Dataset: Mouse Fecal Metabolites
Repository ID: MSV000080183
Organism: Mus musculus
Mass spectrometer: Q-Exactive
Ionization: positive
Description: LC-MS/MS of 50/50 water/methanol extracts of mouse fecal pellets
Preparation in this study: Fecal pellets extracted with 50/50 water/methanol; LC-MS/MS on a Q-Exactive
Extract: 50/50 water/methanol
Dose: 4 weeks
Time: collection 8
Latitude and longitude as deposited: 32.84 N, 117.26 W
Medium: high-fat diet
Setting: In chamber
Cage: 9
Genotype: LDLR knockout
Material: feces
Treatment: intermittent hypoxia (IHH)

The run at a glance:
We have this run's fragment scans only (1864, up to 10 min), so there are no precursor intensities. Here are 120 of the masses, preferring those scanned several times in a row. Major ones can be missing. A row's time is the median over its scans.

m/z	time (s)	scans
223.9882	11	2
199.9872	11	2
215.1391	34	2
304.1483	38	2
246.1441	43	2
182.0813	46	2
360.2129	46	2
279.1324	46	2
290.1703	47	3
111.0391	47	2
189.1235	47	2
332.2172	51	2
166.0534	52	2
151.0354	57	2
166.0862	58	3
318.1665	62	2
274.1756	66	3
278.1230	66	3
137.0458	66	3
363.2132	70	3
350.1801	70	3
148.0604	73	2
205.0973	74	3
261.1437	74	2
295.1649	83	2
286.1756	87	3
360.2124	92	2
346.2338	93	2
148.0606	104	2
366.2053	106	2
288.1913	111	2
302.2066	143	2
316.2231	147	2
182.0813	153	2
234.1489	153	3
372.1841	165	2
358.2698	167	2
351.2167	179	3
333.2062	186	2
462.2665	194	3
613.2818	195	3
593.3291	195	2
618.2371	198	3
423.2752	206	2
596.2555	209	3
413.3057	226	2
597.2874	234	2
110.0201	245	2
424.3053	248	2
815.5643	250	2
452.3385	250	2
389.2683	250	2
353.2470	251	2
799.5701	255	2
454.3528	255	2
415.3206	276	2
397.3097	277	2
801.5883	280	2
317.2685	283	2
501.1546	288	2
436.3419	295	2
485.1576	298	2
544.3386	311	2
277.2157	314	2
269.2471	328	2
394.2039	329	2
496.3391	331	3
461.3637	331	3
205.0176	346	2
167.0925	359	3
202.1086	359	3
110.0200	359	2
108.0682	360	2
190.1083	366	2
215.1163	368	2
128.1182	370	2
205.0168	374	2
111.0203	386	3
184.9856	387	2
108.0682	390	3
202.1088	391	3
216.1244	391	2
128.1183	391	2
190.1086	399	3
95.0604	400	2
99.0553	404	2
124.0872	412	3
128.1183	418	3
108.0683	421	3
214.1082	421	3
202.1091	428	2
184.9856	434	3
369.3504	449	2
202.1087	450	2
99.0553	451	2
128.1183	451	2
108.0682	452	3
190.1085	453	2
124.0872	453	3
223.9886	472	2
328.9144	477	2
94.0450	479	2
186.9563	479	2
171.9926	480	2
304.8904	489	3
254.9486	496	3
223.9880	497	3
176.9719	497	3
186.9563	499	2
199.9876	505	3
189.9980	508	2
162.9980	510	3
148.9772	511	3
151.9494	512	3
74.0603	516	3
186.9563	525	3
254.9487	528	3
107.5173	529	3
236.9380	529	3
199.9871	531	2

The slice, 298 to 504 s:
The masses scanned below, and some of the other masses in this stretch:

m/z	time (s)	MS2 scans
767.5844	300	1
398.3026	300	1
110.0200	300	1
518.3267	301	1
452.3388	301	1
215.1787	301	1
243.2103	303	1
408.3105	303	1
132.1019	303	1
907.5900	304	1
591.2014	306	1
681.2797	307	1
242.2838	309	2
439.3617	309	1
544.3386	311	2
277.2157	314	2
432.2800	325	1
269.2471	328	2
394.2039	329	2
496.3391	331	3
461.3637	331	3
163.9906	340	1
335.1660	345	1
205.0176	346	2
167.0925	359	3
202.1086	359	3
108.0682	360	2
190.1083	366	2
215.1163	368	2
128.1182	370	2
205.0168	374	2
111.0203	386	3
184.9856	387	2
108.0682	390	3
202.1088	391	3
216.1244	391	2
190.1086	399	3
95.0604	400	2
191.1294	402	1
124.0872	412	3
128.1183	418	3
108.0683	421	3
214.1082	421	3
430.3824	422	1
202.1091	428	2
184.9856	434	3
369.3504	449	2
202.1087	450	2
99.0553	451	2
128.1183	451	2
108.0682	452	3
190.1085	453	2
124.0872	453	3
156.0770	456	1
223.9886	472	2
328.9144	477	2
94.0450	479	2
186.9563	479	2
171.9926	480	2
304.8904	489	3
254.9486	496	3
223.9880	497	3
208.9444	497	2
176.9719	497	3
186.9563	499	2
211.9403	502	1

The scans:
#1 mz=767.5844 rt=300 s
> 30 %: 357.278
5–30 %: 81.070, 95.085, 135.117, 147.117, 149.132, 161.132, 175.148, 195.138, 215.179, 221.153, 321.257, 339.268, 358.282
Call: Tentatively CC(CCC(=O)OC1CCC2(C)C(CCC3C2CC(O)C2(C)C(C(C)CCC(=O)O)CCC32)C1)C1CCC2C3CCC4CC(O)CCC4(C)C3CC(O)C12C or a related isomer (C48H78O7, [M+H]+). Confidence 0.51. Likely class: Steroids and steroid derivatives.
Peak assignments: m/z 81.070 C6H9+; m/z 95.085 C7H11+; m/z 135.117 C10H15+; m/z 147.117 C11H15+; m/z 149.132 C11H17+; m/z 161.132 C12H17+; m/z 175.148 C13H19+; m/z 195.138 C12H19O2+; m/z 215.179 C16H23+; m/z 221.153 C14H21O2+; m/z 321.257 C24H33+; m/z 339.268 C24H35O+; m/z 357.278 C24H37O2+

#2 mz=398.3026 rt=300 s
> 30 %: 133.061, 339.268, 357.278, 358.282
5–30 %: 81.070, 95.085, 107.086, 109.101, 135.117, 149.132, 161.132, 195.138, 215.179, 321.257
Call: Ion formula probably C26H40NO2+. Confidence 0.65.
Peak assignments: m/z 81.070 C6H9+; m/z 95.085 C7H11+; m/z 107.086 C8H11+; m/z 109.101 C8H13+; m/z 135.117 C10H15+; m/z 149.132 C11H17+; m/z 161.132 C12H17+; m/z 195.138 C12H19O2+; m/z 215.179 C16H23+ loss of C10H17NO2; m/z 321.257 C24H33+ loss of C2H7NO2; m/z 339.268 C24H35O+ loss of C2H5NO; m/z 357.278 C24H37O2+ loss of C2H3N
Possible structures for C26H43NO4 [M+H-2H2O]+ (probability): 0.10 CC(=O)NC1CC2CC(O)CCC2(C)C2CCC3(C)C(C(C)CCC(=O)O)CCC3C12; 0.07 CC(=O)NC1CCC2(C)C(C1)CC(O)C1C2CCC2(C)C(C(C)CCC(=O)O)CCC12 (in silico); 0.83 other

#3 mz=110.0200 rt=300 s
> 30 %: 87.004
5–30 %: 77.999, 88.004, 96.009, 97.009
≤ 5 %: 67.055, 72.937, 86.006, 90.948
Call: Likely inorganic or metal-containing ion. This scan alone may not settle the call. Confidence 0.89.

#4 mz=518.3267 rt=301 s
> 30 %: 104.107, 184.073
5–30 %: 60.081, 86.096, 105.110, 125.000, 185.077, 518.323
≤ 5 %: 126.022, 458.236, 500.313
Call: [M+H]+ of LPC 18:3, C26H48NO7P (rule-based lipid annotation).
Peak assignments: m/z 60.081 C3H10N+; m/z 86.096 C5H12N+; m/z 104.107 C5H14NO+; m/z 125.000 C2H6O4P+; m/z 184.073 C5H15NO4P+; m/z 518.323 precursor

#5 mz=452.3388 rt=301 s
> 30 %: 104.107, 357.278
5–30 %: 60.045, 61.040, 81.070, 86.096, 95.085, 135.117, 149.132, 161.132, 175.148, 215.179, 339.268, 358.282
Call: Composition C26H46NO5+; not identified further. Confidence 0.99. Likely class: Steroids and steroid derivatives.
Peak assignments: m/z 81.070 C6H9+; m/z 95.085 C7H11+; m/z 135.117 C10H15+; m/z 149.132 C11H17+; m/z 161.132 C12H17+; m/z 175.148 C13H19+; m/z 215.179 C16H23+; m/z 339.268 C24H35O+; m/z 357.278 C24H37O2+

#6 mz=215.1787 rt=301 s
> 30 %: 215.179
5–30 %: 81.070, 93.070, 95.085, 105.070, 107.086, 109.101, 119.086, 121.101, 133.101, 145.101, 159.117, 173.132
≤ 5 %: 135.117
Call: Composition C16H23+; not identified further. Possibly formed in the source. Confidence 1.00.
Peak assignments: m/z 81.070 C6H9+ loss of C10H14; m/z 93.070 C7H9+ loss of C9H14; m/z 95.085 C7H11+ loss of C9H12; m/z 105.070 C8H9+ loss of C8H14; m/z 107.086 C8H11+ loss of C8H12; m/z 109.101 C8H13+ loss of C8H10; m/z 119.086 C9H11+ loss of C7H12; m/z 121.101 C9H13+ loss of C7H10; m/z 133.101 C10H13+ loss of C6H10; m/z 135.117 C10H15+ loss of C6H8; m/z 145.101 C11H13+ loss of C5H10; m/z 159.117 C12H15+ loss of C4H8; m/z 173.132 C13H17+ loss of C3H6; m/z 215.179 precursor

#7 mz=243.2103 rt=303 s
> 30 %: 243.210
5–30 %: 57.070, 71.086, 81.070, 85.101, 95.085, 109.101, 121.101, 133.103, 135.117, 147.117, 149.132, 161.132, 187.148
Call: Composition C18H27+; not identified further. Confidence 1.00.
Peak assignments: m/z 57.070 C4H9+ loss of C14H18; m/z 71.086 C5H11+ loss of C13H16; m/z 81.070 C6H9+ loss of C12H18; m/z 85.101 C6H13+ loss of C12H14; m/z 95.085 C7H11+ loss of C11H16; m/z 109.101 C8H13+ loss of C10H14; m/z 121.101 C9H13+ loss of C9H14; m/z 135.117 C10H15+ loss of C8H12; m/z 147.117 C11H15+ loss of C7H12; m/z 149.132 C11H17+ loss of C7H10; m/z 161.132 C12H17+ loss of C6H10; m/z 187.148 C14H19+ loss of C4H8; m/z 243.210 precursor

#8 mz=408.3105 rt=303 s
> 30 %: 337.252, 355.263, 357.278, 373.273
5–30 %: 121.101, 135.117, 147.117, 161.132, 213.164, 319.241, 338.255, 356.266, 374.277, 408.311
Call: Tentatively 7alpha-hydroxy-3-oxo-5beta-cholan-24-oate, CC(CCC(=O)O)C1CCC2C3C(O)CC4CC(=O)CCC4(C)C3CCC12C or a related isomer (C24H38O4, [M+NH4]+). Confidence 0.69. Likely class: Steroids and steroid derivatives.
Peak assignments: m/z 121.101 C9H13+; m/z 135.117 C10H15+; m/z 147.117 C11H15+; m/z 161.132 C12H17+; m/z 213.164 C16H21+; m/z 319.241 C24H31+; m/z 337.252 C24H33O+; m/z 355.263 C24H35O2+ loss of 2 H2O + NH3; m/z 373.273 C24H37O3+ loss of H2O + NH3; m/z 408.311 precursor
Possible structures for C24H38O4 [M+NH4]+ (probability): 0.42 7alpha-hydroxy-3-oxo-5beta-cholan-24-oate, CC(CCC(=O)O)C1CCC2C3C(O)CC4CC(=O)CCC4(C)C3CCC12C; 0.24 12alpha-hydroxy-3-oxo-5beta-cholan-24-oate, CC(CCC(=O)O)C1CCC2C3CCC4CC(=O)CCC4(C)C3CC(O)C12C; 0.06 3beta-Hydroxy-11-oxo-5beta-cholan-24-oic Acid, CC(CCC(=O)O)C1CCC2C3CCC4CC(O)CCC4(C)C3C(=O)CC12C; 0.05 CC(CCC(=O)O)C1CCC2C3CC(=O)C4CC(O)CCC4(C)C3CCC12C; 0.23 other

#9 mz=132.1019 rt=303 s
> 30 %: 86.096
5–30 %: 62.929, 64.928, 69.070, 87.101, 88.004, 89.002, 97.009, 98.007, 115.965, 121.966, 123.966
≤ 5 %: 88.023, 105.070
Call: Likely formula C6H13NO2 ([M+H]+, ion C6H14NO2+). Confidence 0.99. Likely class: Carboxylic acids and derivatives.
Peak assignments: m/z 69.070 C5H9+ loss of CH5NO2; m/z 86.096 C5H12N+ loss of CH2O2
Possible structures for C6H13NO2 [M+H]+ (probability): 0.34 Leucine, CC(C)CC(N)C(=O)O; 0.06 Isoleucine, CCC(C)C(N)C(=O)O; 0.60 other

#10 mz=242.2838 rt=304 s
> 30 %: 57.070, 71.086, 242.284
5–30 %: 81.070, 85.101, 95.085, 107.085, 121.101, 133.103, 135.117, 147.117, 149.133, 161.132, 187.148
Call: Composition C16H36N+; not identified further.

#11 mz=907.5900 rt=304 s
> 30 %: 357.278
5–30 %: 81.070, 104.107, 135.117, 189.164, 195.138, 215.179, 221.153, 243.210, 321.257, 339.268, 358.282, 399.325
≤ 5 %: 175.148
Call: Small ions: 135.117 C10H15+, 104.107 C5H14NO+, 81.070 C6H9+.

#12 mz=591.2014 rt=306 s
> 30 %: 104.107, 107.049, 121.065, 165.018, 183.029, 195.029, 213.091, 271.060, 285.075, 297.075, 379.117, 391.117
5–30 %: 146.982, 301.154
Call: Small ions: 104.107 C5H14NO+. Possible markers: 104.107 (choline). Candidate ion formulas, none certain: C24H35N2O15+, score 0.18.

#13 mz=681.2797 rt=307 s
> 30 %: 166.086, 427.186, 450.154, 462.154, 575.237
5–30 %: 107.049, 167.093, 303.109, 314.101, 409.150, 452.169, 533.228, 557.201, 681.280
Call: Unassigned.

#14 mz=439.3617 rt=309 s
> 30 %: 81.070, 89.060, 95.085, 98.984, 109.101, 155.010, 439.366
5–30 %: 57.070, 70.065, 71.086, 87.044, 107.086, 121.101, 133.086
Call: Ion formula probably C24H47N4O3+. Confidence 0.89. Likely class: Carboxylic acids and derivatives.
Peak assignments: m/z 57.070 C4H9+; m/z 70.065 C4H8N+; m/z 71.086 C5H11+; m/z 81.070 C6H9+; m/z 87.044 C4H7O2+; m/z 95.085 C7H11+; m/z 107.086 C8H11+; m/z 109.101 C8H13+; m/z 121.101 C9H13+; m/z 439.366 precursor

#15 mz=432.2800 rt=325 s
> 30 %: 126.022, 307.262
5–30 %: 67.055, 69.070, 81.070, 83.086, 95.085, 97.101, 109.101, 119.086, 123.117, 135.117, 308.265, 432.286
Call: Likely formula C22H41NO5S ([M+H]+, ion C22H42NO5S+). This scan alone may not settle the call. Confidence 0.78.
Peak assignments: m/z 67.055 C5H7+; m/z 69.070 C5H9+; m/z 81.070 C6H9+; m/z 83.086 C6H11+; m/z 95.085 C7H11+; m/z 97.101 C7H13+; m/z 109.101 C8H13+; m/z 119.086 C9H11+; m/z 123.117 C9H15+; m/z 126.022 C2H8NO3S+; m/z 135.117 C10H15+; m/z 307.262 C20H35O2+ loss of C2H7NO3S

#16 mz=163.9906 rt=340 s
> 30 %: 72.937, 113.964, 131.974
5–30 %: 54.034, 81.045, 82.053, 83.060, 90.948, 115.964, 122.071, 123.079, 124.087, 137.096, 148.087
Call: Reads as iron adduct ion (FeC5H6N3+). Confidence 0.82.

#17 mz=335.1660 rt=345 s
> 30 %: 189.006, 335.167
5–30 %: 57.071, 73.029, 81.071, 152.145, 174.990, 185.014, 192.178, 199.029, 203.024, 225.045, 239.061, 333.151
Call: Small ions: 81.071 C6H9+, 73.029 C3H5O2+, 57.071 C4H9+.

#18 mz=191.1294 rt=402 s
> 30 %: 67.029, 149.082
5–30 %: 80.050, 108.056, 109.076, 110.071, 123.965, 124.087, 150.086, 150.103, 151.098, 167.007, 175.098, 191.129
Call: Ion formula probably C10H15N4+. This ion alone may not settle the call. Confidence 0.55.
Peak assignments: m/z 67.029 C3H3N2+ loss of C7H12N2; m/z 80.050 C5H6N+ loss of C5H9N3; m/z 108.056 C5H6N3+ loss of C5H9N; m/z 109.076 C6H9N2+ loss of C4H6N2; m/z 110.071 C5H8N3+ loss of C5H7N; m/z 124.087 C6H10N3+ loss of C4H5N; m/z 149.082 C7H9N4+ loss of C3H6; m/z 150.103 C8H12N3+ loss of C2H3N; m/z 151.098 C7H11N4+ loss of C3H4; m/z 175.098 C9H11N4+ loss of CH4; m/z 191.129 precursor

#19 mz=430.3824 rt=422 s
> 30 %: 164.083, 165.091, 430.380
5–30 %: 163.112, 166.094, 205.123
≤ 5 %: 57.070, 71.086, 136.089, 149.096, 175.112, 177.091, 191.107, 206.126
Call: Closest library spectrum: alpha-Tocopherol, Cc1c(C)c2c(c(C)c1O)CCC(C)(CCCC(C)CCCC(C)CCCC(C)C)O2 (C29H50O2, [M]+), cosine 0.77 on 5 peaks; too weak to name it.

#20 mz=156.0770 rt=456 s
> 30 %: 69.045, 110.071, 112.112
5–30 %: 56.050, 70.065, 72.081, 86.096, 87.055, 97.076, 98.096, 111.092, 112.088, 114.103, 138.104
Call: Tentatively histidine, NC(Cc1c[nH]cn1)C(=O)O (C6H9N3O2, [M+H]+). Confidence 0.62.
Peak assignments: m/z 56.050 C3H6N+ loss of C3H4N2O2; m/z 69.045 C3H5N2+ loss of C3H5NO2; m/z 70.065 C4H8N+ loss of C2H2N2O2; m/z 72.081 C4H10N+ loss of C2N2O2; m/z 87.055 C3H7N2O+ loss of C3H3NO; m/z 97.076 C5H9N2+ loss of CHNO2; m/z 110.071 C5H8N3+ loss of CH2O2
Possible structures for C6H9N3O2 [M+H]+ (probability): 0.62 histidine, NC(Cc1c[nH]cn1)C(=O)O; 0.38 other

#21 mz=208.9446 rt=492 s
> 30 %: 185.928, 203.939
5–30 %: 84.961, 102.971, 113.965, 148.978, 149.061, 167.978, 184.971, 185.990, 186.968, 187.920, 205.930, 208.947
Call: Likely inorganic or metal-containing ion. Confidence 0.80.

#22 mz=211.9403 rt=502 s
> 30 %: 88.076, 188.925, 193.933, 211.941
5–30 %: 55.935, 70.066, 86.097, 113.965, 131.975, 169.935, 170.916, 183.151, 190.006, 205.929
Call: Ion formula probably C3H3NO6PS+. This scan alone may not settle the call.

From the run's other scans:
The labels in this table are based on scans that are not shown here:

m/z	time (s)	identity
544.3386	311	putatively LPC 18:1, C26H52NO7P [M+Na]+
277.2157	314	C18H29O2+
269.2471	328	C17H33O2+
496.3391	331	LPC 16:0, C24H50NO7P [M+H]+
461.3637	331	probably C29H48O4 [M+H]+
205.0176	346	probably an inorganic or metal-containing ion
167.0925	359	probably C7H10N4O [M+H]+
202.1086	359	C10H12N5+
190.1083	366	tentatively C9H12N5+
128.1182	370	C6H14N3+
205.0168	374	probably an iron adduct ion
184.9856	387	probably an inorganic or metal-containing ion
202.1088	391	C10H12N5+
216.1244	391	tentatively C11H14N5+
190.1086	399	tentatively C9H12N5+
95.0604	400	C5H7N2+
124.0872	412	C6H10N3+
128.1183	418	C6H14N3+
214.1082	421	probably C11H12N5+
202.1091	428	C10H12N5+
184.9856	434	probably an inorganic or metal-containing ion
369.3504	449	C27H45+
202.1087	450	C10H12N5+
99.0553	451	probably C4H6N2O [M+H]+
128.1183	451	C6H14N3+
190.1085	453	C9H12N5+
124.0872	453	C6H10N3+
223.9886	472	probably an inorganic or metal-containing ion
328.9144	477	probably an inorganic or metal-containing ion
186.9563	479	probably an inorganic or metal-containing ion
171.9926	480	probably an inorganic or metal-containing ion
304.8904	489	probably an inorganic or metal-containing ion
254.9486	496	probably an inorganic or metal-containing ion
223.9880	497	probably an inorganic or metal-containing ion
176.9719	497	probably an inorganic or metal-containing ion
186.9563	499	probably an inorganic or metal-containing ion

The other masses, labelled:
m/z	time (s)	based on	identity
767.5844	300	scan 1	tentatively CC(CCC(=O)OC1CCC2(C)C(CCC3C2CC(O)C2(C)C(C(C)CCC(=O)O)CCC32)C1)C1CCC2C3CCC4CC(O)CCC4(C)C3CC(O)C12C or an isomer, C48H78O7 [M+H]+
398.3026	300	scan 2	tentatively C26H40NO2+
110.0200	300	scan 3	probably an inorganic or metal-containing ion
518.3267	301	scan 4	LPC 18:3, C26H48NO7P [M+H]+
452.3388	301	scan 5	C26H46NO5+
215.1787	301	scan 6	C16H23+
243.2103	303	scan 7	C18H27+
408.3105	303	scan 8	tentatively 7alpha-hydroxy-3-oxo-5beta-cholan-24-oate or an isomer, C24H38O4 [M+NH4]+
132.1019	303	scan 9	probably C6H13NO2 [M+H]+
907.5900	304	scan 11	unknown
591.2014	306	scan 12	unknown
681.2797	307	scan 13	unknown
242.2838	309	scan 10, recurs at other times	probably C16H36N+ (perhaps background, or a peak's tail)
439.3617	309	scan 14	tentatively C24H47N4O3+
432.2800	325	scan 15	probably C22H41NO5S [M+H]+
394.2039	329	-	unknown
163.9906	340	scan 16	probably an iron adduct ion
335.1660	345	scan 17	unknown
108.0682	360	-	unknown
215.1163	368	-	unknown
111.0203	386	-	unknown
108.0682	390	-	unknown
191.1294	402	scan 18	tentatively C10H15N4+
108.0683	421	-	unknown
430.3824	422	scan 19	unknown
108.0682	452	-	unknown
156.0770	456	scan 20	tentatively histidine, C6H9N3O2 [M+H]+
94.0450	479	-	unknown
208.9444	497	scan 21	probably an inorganic or metal-containing ion
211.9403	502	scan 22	tentatively C3H3NO6PS+